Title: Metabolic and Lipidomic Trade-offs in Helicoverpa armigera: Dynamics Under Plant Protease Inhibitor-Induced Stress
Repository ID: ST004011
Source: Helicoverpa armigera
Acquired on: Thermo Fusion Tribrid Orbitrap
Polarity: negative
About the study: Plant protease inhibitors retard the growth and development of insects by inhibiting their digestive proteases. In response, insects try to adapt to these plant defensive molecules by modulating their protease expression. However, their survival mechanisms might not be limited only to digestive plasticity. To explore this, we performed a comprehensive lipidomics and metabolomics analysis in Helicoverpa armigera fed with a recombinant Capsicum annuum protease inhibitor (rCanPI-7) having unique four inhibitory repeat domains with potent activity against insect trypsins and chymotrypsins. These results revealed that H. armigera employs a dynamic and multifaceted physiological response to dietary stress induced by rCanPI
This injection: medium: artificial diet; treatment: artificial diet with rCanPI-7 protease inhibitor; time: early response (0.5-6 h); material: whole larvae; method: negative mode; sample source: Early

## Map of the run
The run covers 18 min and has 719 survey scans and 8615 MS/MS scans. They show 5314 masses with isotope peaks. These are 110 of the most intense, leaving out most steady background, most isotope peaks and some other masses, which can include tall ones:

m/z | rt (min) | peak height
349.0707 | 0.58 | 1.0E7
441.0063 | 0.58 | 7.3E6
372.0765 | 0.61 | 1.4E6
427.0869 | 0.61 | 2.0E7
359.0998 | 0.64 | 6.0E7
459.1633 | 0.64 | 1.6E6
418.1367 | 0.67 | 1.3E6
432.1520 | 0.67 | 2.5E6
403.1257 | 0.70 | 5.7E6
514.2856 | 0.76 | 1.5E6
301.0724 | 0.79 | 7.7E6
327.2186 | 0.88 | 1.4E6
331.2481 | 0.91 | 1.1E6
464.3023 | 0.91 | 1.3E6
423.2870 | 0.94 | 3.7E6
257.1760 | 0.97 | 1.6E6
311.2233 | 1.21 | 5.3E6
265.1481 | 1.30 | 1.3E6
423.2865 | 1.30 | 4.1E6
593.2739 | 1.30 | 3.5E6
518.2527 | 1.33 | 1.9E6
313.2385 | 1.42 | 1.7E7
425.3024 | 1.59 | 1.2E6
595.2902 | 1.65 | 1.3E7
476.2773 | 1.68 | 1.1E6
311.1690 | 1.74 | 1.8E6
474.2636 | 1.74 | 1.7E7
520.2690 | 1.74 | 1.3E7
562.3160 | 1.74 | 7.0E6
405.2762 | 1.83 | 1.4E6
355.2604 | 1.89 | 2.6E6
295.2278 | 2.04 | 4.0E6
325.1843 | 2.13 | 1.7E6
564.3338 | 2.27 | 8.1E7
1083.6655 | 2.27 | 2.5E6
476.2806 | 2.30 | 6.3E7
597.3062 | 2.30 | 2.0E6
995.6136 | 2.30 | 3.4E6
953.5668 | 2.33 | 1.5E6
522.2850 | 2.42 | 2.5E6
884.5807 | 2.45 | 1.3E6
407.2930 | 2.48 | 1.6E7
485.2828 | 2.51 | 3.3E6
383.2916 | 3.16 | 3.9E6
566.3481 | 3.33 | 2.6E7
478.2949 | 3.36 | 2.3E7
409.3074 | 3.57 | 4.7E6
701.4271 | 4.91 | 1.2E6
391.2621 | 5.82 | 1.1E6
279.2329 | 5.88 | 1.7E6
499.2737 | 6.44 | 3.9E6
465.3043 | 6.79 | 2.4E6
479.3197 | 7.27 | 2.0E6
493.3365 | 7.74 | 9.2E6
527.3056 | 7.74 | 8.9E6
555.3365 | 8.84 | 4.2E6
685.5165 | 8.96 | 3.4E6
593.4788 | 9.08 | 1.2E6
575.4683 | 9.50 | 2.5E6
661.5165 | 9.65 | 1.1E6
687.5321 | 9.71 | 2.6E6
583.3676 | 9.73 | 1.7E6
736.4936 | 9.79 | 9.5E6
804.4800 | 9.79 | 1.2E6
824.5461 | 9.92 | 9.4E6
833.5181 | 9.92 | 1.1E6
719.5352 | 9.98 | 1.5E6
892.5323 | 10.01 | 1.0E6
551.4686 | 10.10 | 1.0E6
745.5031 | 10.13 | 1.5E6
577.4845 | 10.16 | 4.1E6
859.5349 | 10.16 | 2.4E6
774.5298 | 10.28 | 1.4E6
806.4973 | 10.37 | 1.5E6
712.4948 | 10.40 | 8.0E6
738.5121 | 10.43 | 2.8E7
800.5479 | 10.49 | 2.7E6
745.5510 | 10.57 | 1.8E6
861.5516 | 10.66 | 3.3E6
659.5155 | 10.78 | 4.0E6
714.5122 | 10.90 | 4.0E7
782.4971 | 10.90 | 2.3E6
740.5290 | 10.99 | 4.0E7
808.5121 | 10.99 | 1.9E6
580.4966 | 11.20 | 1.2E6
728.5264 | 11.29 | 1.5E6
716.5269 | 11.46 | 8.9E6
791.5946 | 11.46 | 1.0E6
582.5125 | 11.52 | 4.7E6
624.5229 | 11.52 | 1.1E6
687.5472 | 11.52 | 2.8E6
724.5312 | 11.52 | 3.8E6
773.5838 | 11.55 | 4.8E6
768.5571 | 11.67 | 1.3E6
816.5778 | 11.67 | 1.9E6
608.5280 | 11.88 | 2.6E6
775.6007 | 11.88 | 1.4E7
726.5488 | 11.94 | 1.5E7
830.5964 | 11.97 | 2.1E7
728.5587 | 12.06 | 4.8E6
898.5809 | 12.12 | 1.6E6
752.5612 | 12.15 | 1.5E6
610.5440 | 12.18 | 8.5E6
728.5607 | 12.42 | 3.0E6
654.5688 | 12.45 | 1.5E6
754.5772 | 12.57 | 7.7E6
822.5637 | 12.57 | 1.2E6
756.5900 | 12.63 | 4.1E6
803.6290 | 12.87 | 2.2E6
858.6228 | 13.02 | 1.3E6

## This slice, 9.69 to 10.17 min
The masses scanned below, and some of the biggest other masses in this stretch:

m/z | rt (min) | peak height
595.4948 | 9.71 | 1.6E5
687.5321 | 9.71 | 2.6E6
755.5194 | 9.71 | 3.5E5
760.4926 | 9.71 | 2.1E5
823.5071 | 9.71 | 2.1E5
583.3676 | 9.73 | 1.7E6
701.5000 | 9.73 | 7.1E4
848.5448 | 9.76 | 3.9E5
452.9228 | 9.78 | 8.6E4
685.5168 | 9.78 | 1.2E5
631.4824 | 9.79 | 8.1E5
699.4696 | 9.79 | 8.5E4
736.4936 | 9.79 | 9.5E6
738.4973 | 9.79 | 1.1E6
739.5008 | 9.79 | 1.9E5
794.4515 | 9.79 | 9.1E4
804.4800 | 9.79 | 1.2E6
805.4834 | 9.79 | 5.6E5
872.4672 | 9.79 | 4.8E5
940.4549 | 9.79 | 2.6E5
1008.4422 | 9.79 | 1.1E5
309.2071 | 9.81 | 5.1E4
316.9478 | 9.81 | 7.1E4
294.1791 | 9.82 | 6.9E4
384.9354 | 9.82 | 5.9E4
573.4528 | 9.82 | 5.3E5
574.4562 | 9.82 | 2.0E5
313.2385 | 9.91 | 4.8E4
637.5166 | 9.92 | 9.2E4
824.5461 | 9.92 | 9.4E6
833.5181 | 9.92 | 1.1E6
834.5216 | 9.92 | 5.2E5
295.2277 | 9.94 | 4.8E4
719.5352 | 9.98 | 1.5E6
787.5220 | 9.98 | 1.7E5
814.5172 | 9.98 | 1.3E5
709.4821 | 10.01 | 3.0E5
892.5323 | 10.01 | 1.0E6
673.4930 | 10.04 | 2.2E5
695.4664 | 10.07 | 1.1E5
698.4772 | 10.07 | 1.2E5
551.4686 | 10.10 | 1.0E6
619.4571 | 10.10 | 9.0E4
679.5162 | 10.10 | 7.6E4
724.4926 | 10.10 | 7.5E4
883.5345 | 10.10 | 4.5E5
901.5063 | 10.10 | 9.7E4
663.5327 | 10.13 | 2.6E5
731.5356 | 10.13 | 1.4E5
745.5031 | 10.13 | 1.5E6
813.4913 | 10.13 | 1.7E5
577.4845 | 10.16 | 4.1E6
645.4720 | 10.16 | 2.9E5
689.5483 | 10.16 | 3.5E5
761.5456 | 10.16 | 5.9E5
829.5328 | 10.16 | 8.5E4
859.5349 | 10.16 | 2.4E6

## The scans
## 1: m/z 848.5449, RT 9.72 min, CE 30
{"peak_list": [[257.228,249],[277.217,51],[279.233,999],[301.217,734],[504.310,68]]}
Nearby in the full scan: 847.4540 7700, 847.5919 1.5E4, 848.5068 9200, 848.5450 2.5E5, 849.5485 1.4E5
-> Lipid: PC 18:2_20:5 (C46H78NO8P, [M+HCOO]-). Chain lengths come from the fragments; sn-positions and double-bond positions are open.
Fragment ions: 257.228: C19H29-; 277.217: C18H29O2-; 279.233: C18H31O2-; 301.217: C20H29O2-; 504.310: C25H47NO7P-

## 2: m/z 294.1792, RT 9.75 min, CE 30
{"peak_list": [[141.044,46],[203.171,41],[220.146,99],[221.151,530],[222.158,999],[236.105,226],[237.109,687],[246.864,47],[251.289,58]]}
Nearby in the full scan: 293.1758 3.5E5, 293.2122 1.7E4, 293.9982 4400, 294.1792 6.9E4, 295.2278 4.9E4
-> Ion formula C17H25O4-; adduct and structure open. What was isolated is the M+1 isotope of that ion.

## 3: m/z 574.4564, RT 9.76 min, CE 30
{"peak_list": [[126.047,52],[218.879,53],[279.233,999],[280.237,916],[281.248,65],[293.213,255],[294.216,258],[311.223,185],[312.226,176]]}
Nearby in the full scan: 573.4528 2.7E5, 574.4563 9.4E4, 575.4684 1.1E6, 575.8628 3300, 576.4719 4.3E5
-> Ion formula C36H61O5-; adduct and structure open. Estimated probability 0.96. Class: Fatty Acyls. What was isolated is the M+1 isotope of that ion.

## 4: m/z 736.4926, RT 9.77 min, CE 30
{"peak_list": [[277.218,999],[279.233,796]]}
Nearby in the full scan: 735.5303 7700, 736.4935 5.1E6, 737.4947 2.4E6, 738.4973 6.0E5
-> [M-H]- of PE 18:2_18:3, C41H72NO8P (rule-based lipid annotation). Chain lengths come from the fragments; sn-positions and double-bond positions are open.
Fragment ions: 277.218: C18H29O2-; 279.233: C18H31O2-

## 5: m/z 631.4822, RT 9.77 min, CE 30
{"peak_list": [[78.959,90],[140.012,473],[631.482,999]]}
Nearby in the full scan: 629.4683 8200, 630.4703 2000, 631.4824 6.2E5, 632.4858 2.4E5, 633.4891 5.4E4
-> Lipid PE-Cer 32:1;O2 (C34H69N2O6P, [M-H]-); chains and positions are not fixed. Estimated probability 0.93.
Fragment ions: 78.959: O3P-; 140.012: C2H7NO4P-; 631.482: C34H68N2O6P- (precursor)

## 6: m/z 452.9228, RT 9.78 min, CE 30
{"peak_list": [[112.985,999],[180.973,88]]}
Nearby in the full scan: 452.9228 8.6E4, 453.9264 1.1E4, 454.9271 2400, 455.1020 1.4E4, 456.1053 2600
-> Likely inorganic or metal-containing ion. Estimated probability 0.65.

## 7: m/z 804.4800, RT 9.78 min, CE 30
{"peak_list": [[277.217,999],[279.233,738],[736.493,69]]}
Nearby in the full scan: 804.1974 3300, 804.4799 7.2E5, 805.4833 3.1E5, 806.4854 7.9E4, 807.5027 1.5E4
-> Appears at about the same time as scan 4, and together they fit one molecule, C41H72NO8P, as [M-H]- there and [M-H+HCOONa]- here. Lipid PE 36:5 (C41H72NO8P, [M-H+HCOONa]-); chains and positions are not fixed. Another ion of the same compound would help confirm this. Estimated probability 0.93.
Fragment ions: 277.217: C18H29O2-; 279.233: C18H31O2-

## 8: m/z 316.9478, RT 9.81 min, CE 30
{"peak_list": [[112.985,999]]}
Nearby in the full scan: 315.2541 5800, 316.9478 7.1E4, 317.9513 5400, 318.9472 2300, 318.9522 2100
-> Likely inorganic or metal-containing ion. Estimated probability 0.65.

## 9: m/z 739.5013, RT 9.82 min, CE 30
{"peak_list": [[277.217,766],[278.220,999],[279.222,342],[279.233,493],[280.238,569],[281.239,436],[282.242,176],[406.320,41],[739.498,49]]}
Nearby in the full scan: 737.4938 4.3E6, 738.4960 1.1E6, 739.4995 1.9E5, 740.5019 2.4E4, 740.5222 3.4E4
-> Ion formula C38H73N2NaO8P-; adduct and structure open. Another ion of the same compound would help confirm this. Estimated probability 0.95.
Fragment ions: 277.217: C18H29O2-; 279.233: C18H31O2-; 739.498: C38H73N2NaO8P- (precursor)

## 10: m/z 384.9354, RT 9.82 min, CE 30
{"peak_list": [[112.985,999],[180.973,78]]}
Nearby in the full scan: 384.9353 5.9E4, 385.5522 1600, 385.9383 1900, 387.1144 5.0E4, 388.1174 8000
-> Likely inorganic or metal-containing ion. Estimated probability 0.65.

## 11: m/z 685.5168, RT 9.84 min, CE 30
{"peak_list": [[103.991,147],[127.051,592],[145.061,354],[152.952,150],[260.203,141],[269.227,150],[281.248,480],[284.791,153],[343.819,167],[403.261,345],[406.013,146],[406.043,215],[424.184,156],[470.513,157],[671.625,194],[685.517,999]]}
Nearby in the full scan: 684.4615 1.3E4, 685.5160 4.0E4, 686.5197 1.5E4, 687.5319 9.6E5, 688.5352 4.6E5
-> Ion formula probably C39H70N2NaO6-. Another ion of the same compound would help confirm this. Estimated probability 0.71.
Fragment ions: 127.051: C5H7N2O2-; 145.061: C5H9N2O3-; 260.203: C17H26NO-; 269.227: C20H29-; 281.248: C18H33O2-; 403.261: C23H35N2O4-; 685.517: C39H70N2NaO6- (precursor)

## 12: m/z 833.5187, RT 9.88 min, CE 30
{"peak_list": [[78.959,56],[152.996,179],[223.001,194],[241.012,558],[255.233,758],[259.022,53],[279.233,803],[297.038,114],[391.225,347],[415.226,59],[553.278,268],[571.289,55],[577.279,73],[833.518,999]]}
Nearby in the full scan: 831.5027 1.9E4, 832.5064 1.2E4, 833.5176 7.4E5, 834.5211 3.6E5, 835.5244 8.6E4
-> Level 3: PI 16:0_18:2 | C43H79O13P | [M-H]-.
Fragment ions: 78.959: O3P-; 152.996: C3H6O5P-; 223.001: C6H8O7P-; 241.012: C6H10O8P-; 255.233: C16H31O2-; 259.022: C6H12O9P-; 279.233: C18H31O2-; 297.038: C9H14O9P-; 553.278: C25H46O11P-; 571.289: C25H48O12P-; 577.279: C27H46O11P-; 833.518: C43H78O13P- (precursor)

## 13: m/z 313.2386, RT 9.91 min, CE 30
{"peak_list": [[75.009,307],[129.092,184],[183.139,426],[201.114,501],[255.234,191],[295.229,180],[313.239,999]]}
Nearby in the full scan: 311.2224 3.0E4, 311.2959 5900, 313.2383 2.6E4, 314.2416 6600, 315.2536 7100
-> Likely the lipid FA 18:1;O2 (C18H34O4, [M-H]-). Estimated probability 0.78.
Fragment ions: 75.009: C2H3O3-; 129.092: C7H13O2-; 183.139: C11H19O2-; 201.114: C10H17O4-; 255.234: C16H31O2- loss of C2H2O2; 295.229: C18H31O3- loss of H2O; 313.239: C18H33O4- (precursor)

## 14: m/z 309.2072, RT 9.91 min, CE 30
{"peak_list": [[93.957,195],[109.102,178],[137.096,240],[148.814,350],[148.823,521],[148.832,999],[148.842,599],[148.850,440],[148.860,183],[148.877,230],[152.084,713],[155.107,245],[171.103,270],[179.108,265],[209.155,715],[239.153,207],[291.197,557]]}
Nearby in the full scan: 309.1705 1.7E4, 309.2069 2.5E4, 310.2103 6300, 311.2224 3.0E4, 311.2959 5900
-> Ion formula C18H29O4-; adduct and structure open. May be an in-source fragment. Much of the strong signal is not assigned to this ion.

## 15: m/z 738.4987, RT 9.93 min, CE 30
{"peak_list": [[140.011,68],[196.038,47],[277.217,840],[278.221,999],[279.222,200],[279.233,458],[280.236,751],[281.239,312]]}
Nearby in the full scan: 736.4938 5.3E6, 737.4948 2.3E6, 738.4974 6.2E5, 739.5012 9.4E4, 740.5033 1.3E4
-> Ion formula C41H71NO8P-; adduct and structure open. What was isolated is the M+2 isotope of that ion.

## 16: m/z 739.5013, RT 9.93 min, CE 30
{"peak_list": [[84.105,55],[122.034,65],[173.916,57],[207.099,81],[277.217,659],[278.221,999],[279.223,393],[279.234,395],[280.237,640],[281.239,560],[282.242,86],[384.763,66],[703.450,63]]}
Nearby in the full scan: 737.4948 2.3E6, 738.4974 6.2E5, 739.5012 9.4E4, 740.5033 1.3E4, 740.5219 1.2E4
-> Ion formula probably C38H73N2NaO8P-. Another ion of the same compound would help confirm this. Estimated probability 0.82.
Fragment ions: 277.217: C18H29O2-; 279.234: C18H31O2-

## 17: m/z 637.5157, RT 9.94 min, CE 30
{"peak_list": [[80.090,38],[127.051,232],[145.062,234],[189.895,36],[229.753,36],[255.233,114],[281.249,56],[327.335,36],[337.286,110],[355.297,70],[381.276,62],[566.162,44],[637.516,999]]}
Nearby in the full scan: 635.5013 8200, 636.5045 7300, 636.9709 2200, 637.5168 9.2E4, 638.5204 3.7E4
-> C37H69N2O6-; most likely C37H70N2O6 as [M-H]-. No structure assigned. Estimated probability 0.97. Class: Carboxylic acids and derivatives.
Possible structures for C37H70N2O6 [M-H]- (probability): CCCCCCCCCCCCCCCC(=O)OCCCCCCCCCCCCCCCC(=O)NC(CCC(N)=O)C(=O)O (in silico): 0.09; CCCCCCCCCCCCCCCC(=O)OC(CCCCCCCC)CCCCCCC(=O)NC(CCC(N)=O)C(=O)O (in silico): 0.09; CCCCCCCCCCCCCCCC(=O)OC(CCCCCCCCCCCCC)CC(=O)NC(CCC(N)=O)C(=O)O (in silico): 0.03; something else: 0.79
Fragment ions: 127.051: C5H7N2O2-; 145.062: C5H9N2O3-; 255.233: C16H31O2-; 281.249: C18H33O2-; 337.286: C20H37N2O2-; 355.297: C20H39N2O3-; 381.276: C21H37N2O4-; 637.516: C37H69N2O6- (precursor)

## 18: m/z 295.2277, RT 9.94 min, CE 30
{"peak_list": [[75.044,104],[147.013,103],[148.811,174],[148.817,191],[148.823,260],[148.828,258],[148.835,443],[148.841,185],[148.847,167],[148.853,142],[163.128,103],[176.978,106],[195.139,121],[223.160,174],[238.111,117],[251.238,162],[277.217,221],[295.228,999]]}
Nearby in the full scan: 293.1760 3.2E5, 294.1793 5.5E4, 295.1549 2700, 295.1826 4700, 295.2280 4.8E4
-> Ion formula C18H31O3-; adduct and structure open. This scan alone may not settle the call. Much of the strong signal is not assigned to this ion.

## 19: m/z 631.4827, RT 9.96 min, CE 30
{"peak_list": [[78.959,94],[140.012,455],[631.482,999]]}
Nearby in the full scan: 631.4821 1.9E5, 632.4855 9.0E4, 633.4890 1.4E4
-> C34H68N2O6P-; most likely C34H69N2O6P as [M-H]-. No structure assigned. Estimated probability 0.99. Class: Organic phosphoric acids and derivatives.
Fragment ions: 78.959: O3P-; 140.012: C2H7NO4P-; 631.482: C34H68N2O6P- (precursor)

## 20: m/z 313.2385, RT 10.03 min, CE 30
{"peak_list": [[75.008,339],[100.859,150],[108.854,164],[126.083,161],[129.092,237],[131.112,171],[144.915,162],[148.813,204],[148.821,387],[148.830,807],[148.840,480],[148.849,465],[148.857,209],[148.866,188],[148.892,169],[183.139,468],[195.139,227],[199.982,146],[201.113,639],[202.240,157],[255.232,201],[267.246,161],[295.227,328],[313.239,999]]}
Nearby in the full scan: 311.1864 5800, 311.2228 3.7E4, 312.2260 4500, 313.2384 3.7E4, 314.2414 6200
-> C18H33O4-; most likely C18H34O4 as [M-H]-. No structure assigned. Much of the strong signal is not assigned to this ion.

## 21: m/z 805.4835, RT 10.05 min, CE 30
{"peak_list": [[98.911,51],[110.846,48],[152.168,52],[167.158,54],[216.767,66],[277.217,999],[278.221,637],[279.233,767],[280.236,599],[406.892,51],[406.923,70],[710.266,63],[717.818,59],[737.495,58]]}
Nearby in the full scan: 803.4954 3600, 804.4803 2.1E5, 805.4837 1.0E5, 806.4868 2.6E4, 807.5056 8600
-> Ion formula probably C42H75ClO10P-.
Fragment ions: 277.217: C18H29O2-; 279.233: C18H31O2-

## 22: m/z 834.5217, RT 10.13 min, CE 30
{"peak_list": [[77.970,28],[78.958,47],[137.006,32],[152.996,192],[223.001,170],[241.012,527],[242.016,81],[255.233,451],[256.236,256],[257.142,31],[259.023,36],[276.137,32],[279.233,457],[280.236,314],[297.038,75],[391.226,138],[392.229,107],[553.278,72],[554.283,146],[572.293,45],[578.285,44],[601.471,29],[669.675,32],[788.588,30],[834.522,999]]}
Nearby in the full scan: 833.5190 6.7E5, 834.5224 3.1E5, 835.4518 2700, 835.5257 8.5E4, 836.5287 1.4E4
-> Lipid PI 34:2 (C43H79O13P, [M-H]-); chains and positions are not fixed. What was isolated is the M+1 isotope of that ion. Estimated probability 0.93.

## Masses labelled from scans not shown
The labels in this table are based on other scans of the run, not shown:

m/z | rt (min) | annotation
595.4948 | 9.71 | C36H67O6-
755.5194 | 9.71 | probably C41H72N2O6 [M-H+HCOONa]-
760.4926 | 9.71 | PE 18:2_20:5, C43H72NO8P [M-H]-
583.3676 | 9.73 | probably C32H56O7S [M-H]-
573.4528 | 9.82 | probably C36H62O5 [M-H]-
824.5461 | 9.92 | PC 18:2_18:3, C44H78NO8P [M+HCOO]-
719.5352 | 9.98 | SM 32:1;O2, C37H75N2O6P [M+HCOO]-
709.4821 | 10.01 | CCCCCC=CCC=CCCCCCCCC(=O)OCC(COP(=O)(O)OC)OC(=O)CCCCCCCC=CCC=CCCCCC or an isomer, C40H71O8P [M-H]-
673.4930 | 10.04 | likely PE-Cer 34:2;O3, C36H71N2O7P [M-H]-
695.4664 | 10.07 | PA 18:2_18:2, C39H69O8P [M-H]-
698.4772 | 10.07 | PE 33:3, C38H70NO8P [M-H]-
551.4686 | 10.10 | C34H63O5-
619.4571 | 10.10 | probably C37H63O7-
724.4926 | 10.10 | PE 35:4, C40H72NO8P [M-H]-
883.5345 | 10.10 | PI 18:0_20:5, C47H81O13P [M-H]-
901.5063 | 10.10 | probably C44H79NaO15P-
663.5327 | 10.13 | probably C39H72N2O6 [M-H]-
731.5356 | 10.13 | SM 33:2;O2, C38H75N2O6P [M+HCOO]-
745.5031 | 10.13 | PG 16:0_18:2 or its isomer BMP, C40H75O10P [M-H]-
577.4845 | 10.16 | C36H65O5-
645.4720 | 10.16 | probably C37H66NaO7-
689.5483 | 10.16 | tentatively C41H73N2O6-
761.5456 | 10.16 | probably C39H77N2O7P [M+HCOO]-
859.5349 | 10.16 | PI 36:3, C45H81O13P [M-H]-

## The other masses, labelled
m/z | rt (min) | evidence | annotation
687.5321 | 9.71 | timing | probably [M-H]- of the molecule that gives 755.5194 (C41H72N2O6)
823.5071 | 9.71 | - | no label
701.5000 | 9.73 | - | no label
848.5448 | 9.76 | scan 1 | PC 18:2_20:5, C46H78NO8P [M+HCOO]-
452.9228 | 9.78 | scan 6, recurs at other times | probably an inorganic or metal-containing ion (perhaps background, or a peak's tail)
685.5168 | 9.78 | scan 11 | tentatively C39H70N2NaO6-
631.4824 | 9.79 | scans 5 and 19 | PE-Cer 32:1;O2, C34H69N2O6P [M-H]-
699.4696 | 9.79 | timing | probably [M-H+HCOONa]- of the molecule that gives 631.4824 (PE-Cer 32:1;O2)
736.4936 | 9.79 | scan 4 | PE 18:2_18:3, C41H72NO8P [M-H]-
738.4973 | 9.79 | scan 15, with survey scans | probably an isotope peak of 736.4936
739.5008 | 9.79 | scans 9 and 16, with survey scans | probably an isotope peak of 736.4936, and not the ion that its scan alone suggests
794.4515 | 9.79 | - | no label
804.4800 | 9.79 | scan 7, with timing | probably [M-H+HCOONa]- of the molecule that gives 736.4936 (PE 18:2_18:3)
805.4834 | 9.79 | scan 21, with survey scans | probably an isotope peak of 804.4800, and not the ion that its scan alone suggests
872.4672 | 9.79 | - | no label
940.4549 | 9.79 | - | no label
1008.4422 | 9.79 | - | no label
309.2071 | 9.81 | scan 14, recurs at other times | probably C18H29O4- (the spectrum may be mixed) (perhaps background, or a peak's tail)
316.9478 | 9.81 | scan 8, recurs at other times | probably an inorganic or metal-containing ion (perhaps background, or a peak's tail)
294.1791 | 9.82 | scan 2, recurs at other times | perhaps an isotope peak of C17H25O4- (perhaps background, or a peak's tail)
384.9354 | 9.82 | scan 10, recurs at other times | probably an inorganic or metal-containing ion (perhaps background, or a peak's tail)
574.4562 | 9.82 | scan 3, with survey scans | probably an isotope peak of 573.4528
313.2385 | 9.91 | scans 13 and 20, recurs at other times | likely FA 18:1;O2, C18H34O4 [M-H]- (perhaps background, or a peak's tail)
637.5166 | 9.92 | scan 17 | probably C37H70N2O6 [M-H]-
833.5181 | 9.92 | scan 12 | PI 16:0_18:2, C43H79O13P [M-H]-
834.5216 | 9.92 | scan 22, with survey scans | probably an isotope peak of 833.5181
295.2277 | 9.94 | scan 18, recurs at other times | probably C18H31O3- (the spectrum may be mixed) (perhaps background, or a peak's tail)
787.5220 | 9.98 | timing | probably [M+HCOO+HCOONa]- of the molecule that gives 719.5352 (SM 32:1;O2)
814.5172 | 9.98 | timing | probably [M+Cl]- of the molecule that gives 824.5461 (PC 18:2_18:3)
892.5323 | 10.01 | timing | probably [M+HCOO+HCOONa]- of the molecule that gives 824.5461 (PC 18:2_18:3)
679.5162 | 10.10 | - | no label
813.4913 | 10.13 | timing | probably [M-H+HCOONa]- of the molecule that gives 745.5031 (PG 16:0_18:2 or its isomer BMP)
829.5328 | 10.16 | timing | probably [M+HCOO+HCOONa]- of the molecule that gives 761.5456 (C39H77N2O7P)

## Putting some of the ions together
- At 9.71 min, 2 masses probably come from one molecule, C41H72N2O6: 755.5194 [M-H+HCOONa]- and 687.5321 [M-H]-.
- At 9.79 min, 2 masses probably come from one molecule, PE 18:2_18:3 (C41H72NO8P): 736.4936 [M-H]- and 804.4800 [M-H+HCOONa]-.
- At 9.79 min, 2 masses probably come from one molecule, PE-Cer 32:1;O2 (C34H69N2O6P): 631.4824 [M-H]- and 699.4696 [M-H+HCOONa]-.
- At 9.92 min, 3 masses probably come from one molecule, PC 18:2_18:3 (C44H78NO8P): 824.5461 [M+HCOO]-, 814.5172 [M+Cl]- and 892.5323 [M+HCOO+HCOONa]-.
- At 9.98 min, 2 masses probably come from one molecule, SM 32:1;O2 (C37H75N2O6P): 719.5352 [M+HCOO]- and 787.5220 [M+HCOO+HCOONa]-.
- At 10.13 min, 2 masses probably come from one molecule, PG 16:0_18:2 or its isomer BMP (C40H75O10P): 745.5031 [M-H]- and 813.4913 [M-H+HCOONa]-.
- At 10.16 min, 2 masses probably come from one molecule, C39H77N2O7P: 761.5456 [M+HCOO]- and 829.5328 [M+HCOO+HCOONa]-.